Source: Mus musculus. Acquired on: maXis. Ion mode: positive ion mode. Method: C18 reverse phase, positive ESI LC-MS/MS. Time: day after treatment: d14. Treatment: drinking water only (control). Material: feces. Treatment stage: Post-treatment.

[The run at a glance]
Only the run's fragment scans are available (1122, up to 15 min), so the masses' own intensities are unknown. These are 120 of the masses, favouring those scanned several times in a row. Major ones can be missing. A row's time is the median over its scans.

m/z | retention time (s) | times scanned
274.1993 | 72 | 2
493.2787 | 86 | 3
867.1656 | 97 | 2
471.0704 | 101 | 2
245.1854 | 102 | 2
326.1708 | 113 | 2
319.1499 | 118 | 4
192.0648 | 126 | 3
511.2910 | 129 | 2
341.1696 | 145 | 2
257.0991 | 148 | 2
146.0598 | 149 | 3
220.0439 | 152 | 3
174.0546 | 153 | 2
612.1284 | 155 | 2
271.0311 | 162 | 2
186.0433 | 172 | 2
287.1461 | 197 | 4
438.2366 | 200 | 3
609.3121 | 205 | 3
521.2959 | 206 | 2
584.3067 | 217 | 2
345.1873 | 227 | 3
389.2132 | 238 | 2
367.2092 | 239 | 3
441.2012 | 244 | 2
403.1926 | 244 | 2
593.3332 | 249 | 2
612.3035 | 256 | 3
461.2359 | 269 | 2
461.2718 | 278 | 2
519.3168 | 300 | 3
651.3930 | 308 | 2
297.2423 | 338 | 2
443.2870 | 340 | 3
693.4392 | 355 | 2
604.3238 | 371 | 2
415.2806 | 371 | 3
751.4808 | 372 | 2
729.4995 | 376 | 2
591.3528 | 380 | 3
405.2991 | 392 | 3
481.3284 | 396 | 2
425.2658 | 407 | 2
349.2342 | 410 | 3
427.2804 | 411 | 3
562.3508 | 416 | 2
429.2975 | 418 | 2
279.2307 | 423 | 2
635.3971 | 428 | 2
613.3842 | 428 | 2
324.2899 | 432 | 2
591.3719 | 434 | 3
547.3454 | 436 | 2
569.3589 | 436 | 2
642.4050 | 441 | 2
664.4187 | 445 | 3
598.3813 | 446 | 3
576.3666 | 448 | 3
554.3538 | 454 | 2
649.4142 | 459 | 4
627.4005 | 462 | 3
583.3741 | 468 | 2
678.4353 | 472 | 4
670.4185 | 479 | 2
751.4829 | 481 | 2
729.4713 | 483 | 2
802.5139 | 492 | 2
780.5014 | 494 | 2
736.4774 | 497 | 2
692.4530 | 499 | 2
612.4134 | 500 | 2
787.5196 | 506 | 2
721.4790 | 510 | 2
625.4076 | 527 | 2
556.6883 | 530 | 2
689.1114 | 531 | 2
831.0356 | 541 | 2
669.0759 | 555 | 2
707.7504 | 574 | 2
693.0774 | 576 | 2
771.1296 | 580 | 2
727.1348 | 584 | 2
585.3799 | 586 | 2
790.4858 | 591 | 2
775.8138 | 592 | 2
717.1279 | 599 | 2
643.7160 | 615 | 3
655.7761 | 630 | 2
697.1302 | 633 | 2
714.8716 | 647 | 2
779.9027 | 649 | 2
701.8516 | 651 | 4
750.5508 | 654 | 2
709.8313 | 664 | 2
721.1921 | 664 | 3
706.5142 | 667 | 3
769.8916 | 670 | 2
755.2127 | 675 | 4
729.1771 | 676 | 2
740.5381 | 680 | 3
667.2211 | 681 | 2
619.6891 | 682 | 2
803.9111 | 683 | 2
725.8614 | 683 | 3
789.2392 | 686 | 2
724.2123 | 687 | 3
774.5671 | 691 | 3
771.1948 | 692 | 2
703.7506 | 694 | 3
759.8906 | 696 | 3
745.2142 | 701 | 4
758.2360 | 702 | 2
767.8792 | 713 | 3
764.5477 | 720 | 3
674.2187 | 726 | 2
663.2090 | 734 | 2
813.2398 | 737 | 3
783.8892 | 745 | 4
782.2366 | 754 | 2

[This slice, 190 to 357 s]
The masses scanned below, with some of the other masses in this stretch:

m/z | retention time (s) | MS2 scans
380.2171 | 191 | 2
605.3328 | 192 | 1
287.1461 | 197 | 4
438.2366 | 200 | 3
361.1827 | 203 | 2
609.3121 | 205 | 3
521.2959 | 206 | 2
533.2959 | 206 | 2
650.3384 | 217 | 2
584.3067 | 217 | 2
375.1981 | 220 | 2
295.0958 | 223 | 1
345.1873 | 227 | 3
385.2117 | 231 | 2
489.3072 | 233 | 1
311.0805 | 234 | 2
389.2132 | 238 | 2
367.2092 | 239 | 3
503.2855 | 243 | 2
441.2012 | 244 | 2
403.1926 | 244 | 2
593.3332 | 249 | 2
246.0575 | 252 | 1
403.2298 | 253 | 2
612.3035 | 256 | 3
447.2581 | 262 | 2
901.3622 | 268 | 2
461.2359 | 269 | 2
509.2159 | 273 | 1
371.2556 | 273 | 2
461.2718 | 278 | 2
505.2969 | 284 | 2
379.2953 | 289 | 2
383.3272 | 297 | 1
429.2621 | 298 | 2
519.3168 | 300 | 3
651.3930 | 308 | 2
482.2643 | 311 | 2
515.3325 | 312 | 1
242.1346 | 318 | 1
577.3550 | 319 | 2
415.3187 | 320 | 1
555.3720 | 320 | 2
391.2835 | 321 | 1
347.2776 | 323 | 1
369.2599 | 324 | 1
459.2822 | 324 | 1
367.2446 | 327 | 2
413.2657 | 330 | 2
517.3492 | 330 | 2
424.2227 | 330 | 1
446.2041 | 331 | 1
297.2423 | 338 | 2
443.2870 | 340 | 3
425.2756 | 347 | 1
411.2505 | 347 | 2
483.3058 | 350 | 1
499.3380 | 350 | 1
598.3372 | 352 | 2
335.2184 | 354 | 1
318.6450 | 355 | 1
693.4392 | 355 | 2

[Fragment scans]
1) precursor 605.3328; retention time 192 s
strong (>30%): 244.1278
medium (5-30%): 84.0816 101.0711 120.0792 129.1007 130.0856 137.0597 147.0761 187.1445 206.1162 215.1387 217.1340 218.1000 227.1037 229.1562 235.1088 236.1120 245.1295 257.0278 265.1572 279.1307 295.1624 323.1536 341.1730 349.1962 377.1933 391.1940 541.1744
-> C29H45N6O8+; most likely C29H44N6O8 as [M+H]+. No structure assigned. Class: Polypeptides.
Candidates for C29H44N6O8 [M+H]+, with the chance of each:
  CCC(C)C(NC(=O)C(N)C(C)O)C(=O)NC(Cc1ccccc1)C(=O)N1CCCC1C(=O)NC(CCC(N)=O)C(=O)O (in silico) 11%
  none of these 89%
Annotated peaks:
  101.0711 C4H9N2O+
  130.0856 C6H12NO2+
  137.0597 C8H9O2+
  147.0761 C5H11N2O3+
  187.1445 C9H19N2O2+
  206.1162 C12H16NO2+
  215.1387 C10H19N2O3+
  217.1340 C13H17N2O+
  227.1037 C11H11N6+
  229.1562 C14H19N3+•
  236.1120 C9H18NO6+
  244.1278 C10H18N3O4+
  257.0278 C10H9O8+
  265.1572 C19H21O+

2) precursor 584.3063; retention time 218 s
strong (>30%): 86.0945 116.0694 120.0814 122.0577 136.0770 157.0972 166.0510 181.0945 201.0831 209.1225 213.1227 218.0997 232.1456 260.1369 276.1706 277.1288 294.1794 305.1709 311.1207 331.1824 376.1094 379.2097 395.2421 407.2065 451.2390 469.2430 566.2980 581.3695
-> C28H39FN9O4+ fits the precursor's mass; [M+H]+ of C28H38FN9O4. Structure not assigned.
Annotated peaks:
  116.0694 C5H10NO2+
  136.0770 C5H11FNO2+
  157.0972 C7H13N2O2+
  213.1227 C10H17N2O3+
  232.1456 C10H19FN3O2+
  469.2430 C26H29N8O+
  566.2980 C28H37FN9O3+ (H2O lost)

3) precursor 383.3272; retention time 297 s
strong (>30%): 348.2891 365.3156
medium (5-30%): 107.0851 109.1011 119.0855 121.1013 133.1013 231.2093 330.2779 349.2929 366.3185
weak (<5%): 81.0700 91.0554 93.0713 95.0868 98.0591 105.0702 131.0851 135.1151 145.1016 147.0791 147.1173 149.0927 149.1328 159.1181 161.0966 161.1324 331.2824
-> C22H43N2O3+; most likely C22H42N2O3 as [M+H]+. No structure assigned.
Annotated peaks:
  81.0700 C6H9+
  98.0591 C5H8NO+
  107.0851 C8H11+
  109.1011 C8H13+
  119.0855 C9H11+
  121.1013 C9H13+
  133.1013 C10H13+
  147.1173 C11H15+
  149.1328 C11H17+
  330.2779 C22H36NO+ (2 H2O + NH3 lost)
  348.2891 C22H38NO2+ (H2O + NH3 lost)
  365.3156 C22H41N2O2+ (H2O lost)

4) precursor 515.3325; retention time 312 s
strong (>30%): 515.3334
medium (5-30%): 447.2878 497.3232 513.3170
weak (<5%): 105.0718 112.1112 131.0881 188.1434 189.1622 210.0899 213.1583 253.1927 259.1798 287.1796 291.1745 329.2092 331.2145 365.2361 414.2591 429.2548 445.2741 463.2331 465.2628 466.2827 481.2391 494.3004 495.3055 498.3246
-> Tentative composition C29H48NaO6+.

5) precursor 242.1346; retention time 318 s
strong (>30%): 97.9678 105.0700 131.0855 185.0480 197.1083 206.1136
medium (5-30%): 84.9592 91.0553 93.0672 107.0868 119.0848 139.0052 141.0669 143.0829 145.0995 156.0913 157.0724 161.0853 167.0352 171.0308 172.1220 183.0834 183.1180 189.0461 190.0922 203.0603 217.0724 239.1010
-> Neutral losses: 2 H2O to 206.1136. No confident formula. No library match.

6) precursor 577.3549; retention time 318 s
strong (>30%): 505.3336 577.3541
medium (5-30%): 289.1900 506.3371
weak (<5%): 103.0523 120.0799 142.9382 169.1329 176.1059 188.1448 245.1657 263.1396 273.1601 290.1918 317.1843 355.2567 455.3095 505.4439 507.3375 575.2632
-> Tentative composition C40H46N2Na+. This ion alone may not settle the call.

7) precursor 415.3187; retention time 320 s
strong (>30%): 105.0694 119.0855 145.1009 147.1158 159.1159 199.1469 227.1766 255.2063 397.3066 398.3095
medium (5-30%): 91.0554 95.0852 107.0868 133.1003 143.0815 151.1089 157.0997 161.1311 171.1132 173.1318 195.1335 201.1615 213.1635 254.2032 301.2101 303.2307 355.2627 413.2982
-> Composition C27H43O3+; not identified further. This scan alone may not settle the call.

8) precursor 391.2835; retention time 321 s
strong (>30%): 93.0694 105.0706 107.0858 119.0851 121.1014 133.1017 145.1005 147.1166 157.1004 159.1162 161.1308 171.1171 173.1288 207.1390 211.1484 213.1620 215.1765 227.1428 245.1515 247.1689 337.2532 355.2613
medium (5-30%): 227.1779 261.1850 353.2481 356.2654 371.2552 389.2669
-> C24H39O4+; most likely C24H38O4 as [M+H]+. No structure assigned. Class: Steroids and steroid derivatives.
Candidates, with the chance of each:
  CC(CCC(=O)O)C1CCC2C3CC(=O)C4CC(O)CCC4(C)C3CCC12C as [M+H]+ 16%
  3beta,7beta-Dihydroxychol-5-en-24-oic Acid, CC(CCC(=O)O)C1CCC2C3C(O)C=C4CC(O)CCC4(C)C3CCC12C as [M+H]+ 6%
  Muricholic acid, CC(CCC(=O)O)C1CCC2C3C(O)C(O)C4CC(O)CCC4(C)C3CCC12C as [M+H-H2O]+ 4%
  12alpha-hydroxy-3-oxo-5beta-cholan-24-oate, CC(CCC(=O)O)C1CCC2C3CCC4CC(=O)CCC4(C)C3CC(O)C12C as [M+H]+ 4%
  none of these 70%
Annotated peaks:
  93.0694 C7H9+
  107.0858 C8H11+
  119.0851 C9H11+
  121.1014 C9H13+
  133.1017 C10H13+
  145.1005 C11H13+
  147.1166 C11H15+
  157.1004 C12H13+
  159.1162 C12H15+
  171.1171 C13H15+
  211.1484 C16H19+
  227.1779 C17H23+
  247.1689 C16H23O2+
  261.1850 C17H25O2+
  337.2532 C24H33O+ (3 H2O lost)
  355.2613 C24H35O2+ (2 H2O lost)

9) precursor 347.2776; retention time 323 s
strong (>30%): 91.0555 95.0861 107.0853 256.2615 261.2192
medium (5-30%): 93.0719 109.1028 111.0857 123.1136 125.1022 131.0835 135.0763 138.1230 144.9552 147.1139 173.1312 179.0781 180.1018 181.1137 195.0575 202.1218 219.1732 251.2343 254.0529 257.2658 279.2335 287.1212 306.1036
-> Tentative composition C19H39O5+. This scan alone may not settle the call. Some main peaks are unassigned, so the spectrum may be mixed.

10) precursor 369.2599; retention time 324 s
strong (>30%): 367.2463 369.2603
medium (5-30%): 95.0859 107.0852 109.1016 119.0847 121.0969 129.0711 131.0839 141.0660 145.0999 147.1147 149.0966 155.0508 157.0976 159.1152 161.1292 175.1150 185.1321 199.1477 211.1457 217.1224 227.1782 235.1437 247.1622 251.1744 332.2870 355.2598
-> Composition C19H38NaO5+; not identified further. This ion alone may not settle the call.

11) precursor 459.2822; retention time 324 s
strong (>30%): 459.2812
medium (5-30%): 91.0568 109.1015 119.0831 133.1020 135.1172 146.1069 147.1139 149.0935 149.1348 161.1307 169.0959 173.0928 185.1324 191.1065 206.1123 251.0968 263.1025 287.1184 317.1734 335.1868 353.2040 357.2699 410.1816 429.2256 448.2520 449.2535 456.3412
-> Tentative composition C24H40N2NaO5+. This ion alone may not settle the call.

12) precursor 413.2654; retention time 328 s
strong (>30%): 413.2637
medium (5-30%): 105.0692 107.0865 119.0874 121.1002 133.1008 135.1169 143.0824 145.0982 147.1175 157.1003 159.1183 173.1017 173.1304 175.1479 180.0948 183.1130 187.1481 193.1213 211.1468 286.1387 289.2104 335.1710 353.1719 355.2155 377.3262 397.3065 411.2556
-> Tentative composition C24H38NaO4+.

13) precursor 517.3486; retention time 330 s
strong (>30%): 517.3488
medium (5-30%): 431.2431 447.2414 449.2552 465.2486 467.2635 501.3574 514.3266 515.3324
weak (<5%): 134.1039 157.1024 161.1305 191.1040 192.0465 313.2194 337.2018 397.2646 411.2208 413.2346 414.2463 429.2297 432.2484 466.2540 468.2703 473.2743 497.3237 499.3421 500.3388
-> Tentative composition C29H50NaO6+.

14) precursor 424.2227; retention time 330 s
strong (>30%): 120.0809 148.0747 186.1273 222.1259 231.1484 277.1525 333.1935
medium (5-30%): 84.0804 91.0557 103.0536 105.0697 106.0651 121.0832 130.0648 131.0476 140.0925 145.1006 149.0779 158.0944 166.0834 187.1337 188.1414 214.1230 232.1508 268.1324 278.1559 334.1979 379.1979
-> C24H30N3O4+; most likely C24H29N3O4 as [M+H]+. No structure assigned. Class: Carboxylic acids and derivatives.
Annotated peaks:
  84.0804 C5H10N+
  103.0536 C8H7+
  105.0697 C8H9+
  106.0651 C7H8N+
  120.0809 C8H10N+
  130.0648 C9H8N+
  145.1006 C11H13+
  148.0747 C9H10NO+
  186.1273 C13H16N+
  214.1230 C14H16NO+
  222.1259 C16H16N+
  231.1484 C14H19N2O+
  268.1324 C17H18NO2+
  277.1525 C15H21N2O3+
  333.1935 C22H25N2O+ (C2H5NO3 lost)

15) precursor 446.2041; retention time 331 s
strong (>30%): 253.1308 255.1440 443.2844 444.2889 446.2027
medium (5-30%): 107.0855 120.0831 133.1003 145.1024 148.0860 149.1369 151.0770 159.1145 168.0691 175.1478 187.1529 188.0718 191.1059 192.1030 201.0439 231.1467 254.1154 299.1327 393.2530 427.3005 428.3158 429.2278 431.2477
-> Comes out with scan 14, and the two masses fit one molecule, C24H29N3O4, as [M+H]+ there and [M+Na]+ here. That would make the ion C24H29N3NaO4+.

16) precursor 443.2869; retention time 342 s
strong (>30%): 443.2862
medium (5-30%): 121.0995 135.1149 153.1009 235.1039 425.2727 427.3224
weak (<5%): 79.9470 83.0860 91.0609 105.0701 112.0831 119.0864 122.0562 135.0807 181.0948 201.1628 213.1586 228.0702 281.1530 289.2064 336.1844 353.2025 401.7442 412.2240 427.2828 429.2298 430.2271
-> Tentative composition C24H40N2NaO4+. This scan alone may not settle the call.

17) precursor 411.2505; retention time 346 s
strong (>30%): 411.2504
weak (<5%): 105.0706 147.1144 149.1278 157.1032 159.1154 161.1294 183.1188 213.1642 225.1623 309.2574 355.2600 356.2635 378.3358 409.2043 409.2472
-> Tentative composition C24H36NaO4+.

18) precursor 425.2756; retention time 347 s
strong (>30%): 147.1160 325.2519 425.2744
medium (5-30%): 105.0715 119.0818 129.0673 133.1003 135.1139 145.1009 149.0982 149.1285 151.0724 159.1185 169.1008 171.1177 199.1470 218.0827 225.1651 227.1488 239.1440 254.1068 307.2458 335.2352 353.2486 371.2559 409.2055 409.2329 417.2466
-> Small ions: 169.1008 C13H13+, 147.1160 C11H15+, 145.1009 C11H13+, 133.1003 C10H13+. No confident formula. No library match.

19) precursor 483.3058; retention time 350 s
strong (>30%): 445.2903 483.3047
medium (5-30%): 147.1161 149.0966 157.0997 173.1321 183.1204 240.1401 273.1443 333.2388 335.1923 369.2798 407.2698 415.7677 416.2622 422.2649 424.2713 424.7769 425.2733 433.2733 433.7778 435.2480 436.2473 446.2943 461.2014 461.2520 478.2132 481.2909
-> Small ions: 173.1321 C13H17+, 147.1161 C11H15+. No confident formula. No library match.

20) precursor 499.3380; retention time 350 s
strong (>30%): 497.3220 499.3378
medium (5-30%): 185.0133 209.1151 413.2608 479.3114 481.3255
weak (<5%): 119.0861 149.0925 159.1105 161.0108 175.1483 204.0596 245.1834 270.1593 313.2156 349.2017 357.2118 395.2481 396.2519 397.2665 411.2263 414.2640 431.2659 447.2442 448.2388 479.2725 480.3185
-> Tentative composition C29H48NaO5+.

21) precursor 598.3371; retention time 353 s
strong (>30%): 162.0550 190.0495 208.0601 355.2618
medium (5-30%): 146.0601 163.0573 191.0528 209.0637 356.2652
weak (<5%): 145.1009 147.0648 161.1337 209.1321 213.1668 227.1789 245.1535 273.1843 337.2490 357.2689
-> No confident formula. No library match. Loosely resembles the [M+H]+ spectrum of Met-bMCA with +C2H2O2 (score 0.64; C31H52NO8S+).

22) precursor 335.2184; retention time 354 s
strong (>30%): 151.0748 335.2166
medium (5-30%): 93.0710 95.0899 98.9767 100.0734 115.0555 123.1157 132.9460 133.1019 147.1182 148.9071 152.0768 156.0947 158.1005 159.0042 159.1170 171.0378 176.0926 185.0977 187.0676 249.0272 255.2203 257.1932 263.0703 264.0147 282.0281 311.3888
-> Tentative composition C18H32NaO4+. The call may need more than this one scan.

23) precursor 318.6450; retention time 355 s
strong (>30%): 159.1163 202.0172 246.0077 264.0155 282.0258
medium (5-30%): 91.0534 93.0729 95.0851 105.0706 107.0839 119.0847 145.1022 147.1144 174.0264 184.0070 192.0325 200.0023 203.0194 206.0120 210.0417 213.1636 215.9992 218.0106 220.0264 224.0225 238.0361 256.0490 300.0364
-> Small ions: 95.0851 C7H11+, 91.0534 C7H7+. Often a marker: 91.0534 (benzyl or tropylium); isomers are possible. No confident formula. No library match.

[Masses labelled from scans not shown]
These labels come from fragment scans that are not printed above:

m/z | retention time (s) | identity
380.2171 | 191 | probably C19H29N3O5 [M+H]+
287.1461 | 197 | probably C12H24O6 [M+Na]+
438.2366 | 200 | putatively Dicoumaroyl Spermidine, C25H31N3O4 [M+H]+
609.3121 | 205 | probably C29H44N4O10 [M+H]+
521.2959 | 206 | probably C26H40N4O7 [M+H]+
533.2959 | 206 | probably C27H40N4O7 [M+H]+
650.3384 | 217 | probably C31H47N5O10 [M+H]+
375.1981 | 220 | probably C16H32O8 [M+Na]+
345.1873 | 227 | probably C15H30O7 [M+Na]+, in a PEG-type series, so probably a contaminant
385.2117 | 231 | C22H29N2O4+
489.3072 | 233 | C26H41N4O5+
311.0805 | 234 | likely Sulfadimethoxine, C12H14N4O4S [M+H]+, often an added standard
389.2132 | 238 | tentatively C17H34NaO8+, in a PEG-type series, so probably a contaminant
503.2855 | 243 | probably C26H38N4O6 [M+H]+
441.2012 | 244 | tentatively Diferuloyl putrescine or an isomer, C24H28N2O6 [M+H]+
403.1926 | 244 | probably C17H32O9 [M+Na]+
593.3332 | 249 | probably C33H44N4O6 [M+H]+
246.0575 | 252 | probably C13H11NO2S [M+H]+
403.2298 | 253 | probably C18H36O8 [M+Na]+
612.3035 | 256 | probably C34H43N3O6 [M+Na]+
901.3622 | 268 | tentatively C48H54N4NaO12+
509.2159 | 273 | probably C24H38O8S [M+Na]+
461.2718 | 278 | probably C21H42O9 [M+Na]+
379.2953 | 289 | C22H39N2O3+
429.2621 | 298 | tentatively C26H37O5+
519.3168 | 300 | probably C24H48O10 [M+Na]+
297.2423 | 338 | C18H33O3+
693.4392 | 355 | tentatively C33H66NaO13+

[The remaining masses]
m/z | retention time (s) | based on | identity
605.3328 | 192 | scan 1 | probably C29H44N6O8 [M+H]+
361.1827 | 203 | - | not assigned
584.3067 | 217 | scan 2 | probably C28H38FN9O4 [M+H]+
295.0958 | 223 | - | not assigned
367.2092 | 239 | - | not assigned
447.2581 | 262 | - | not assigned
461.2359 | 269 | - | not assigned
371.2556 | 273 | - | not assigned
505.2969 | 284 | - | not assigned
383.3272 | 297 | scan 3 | probably C22H42N2O3 [M+H]+
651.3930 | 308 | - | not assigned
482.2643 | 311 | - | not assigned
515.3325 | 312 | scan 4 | tentatively C29H48NaO6+
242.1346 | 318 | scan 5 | not assigned
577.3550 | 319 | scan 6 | tentatively C40H46N2Na+
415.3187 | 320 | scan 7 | probably C27H43O3+
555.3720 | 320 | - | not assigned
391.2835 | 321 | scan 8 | probably C24H38O4 [M+H]+
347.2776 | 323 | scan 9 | tentatively C19H39O5+ (the spectrum may be mixed)
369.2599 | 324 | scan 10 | probably C19H38NaO5+
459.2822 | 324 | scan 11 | tentatively C24H40N2NaO5+
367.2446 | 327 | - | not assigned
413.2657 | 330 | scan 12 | tentatively C24H38NaO4+
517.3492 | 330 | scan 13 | tentatively C29H50NaO6+
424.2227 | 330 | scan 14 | probably C24H29N3O4 [M+H]+
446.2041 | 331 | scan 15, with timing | probably [M+Na]+ of the molecule that gives 424.2227 (C24H29N3O4)
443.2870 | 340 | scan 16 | tentatively C24H40N2NaO4+
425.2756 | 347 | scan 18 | not assigned
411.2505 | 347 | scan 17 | tentatively C24H36NaO4+
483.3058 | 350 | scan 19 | not assigned
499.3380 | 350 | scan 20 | tentatively C29H48NaO5+
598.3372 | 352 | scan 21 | not assigned
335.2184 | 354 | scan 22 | tentatively C18H32NaO4+
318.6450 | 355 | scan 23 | not assigned

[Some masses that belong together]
- At 330 s, 2 masses probably come from one molecule, C24H29N3O4: 424.2227 [M+H]+ and 446.2041 [M+Na]+.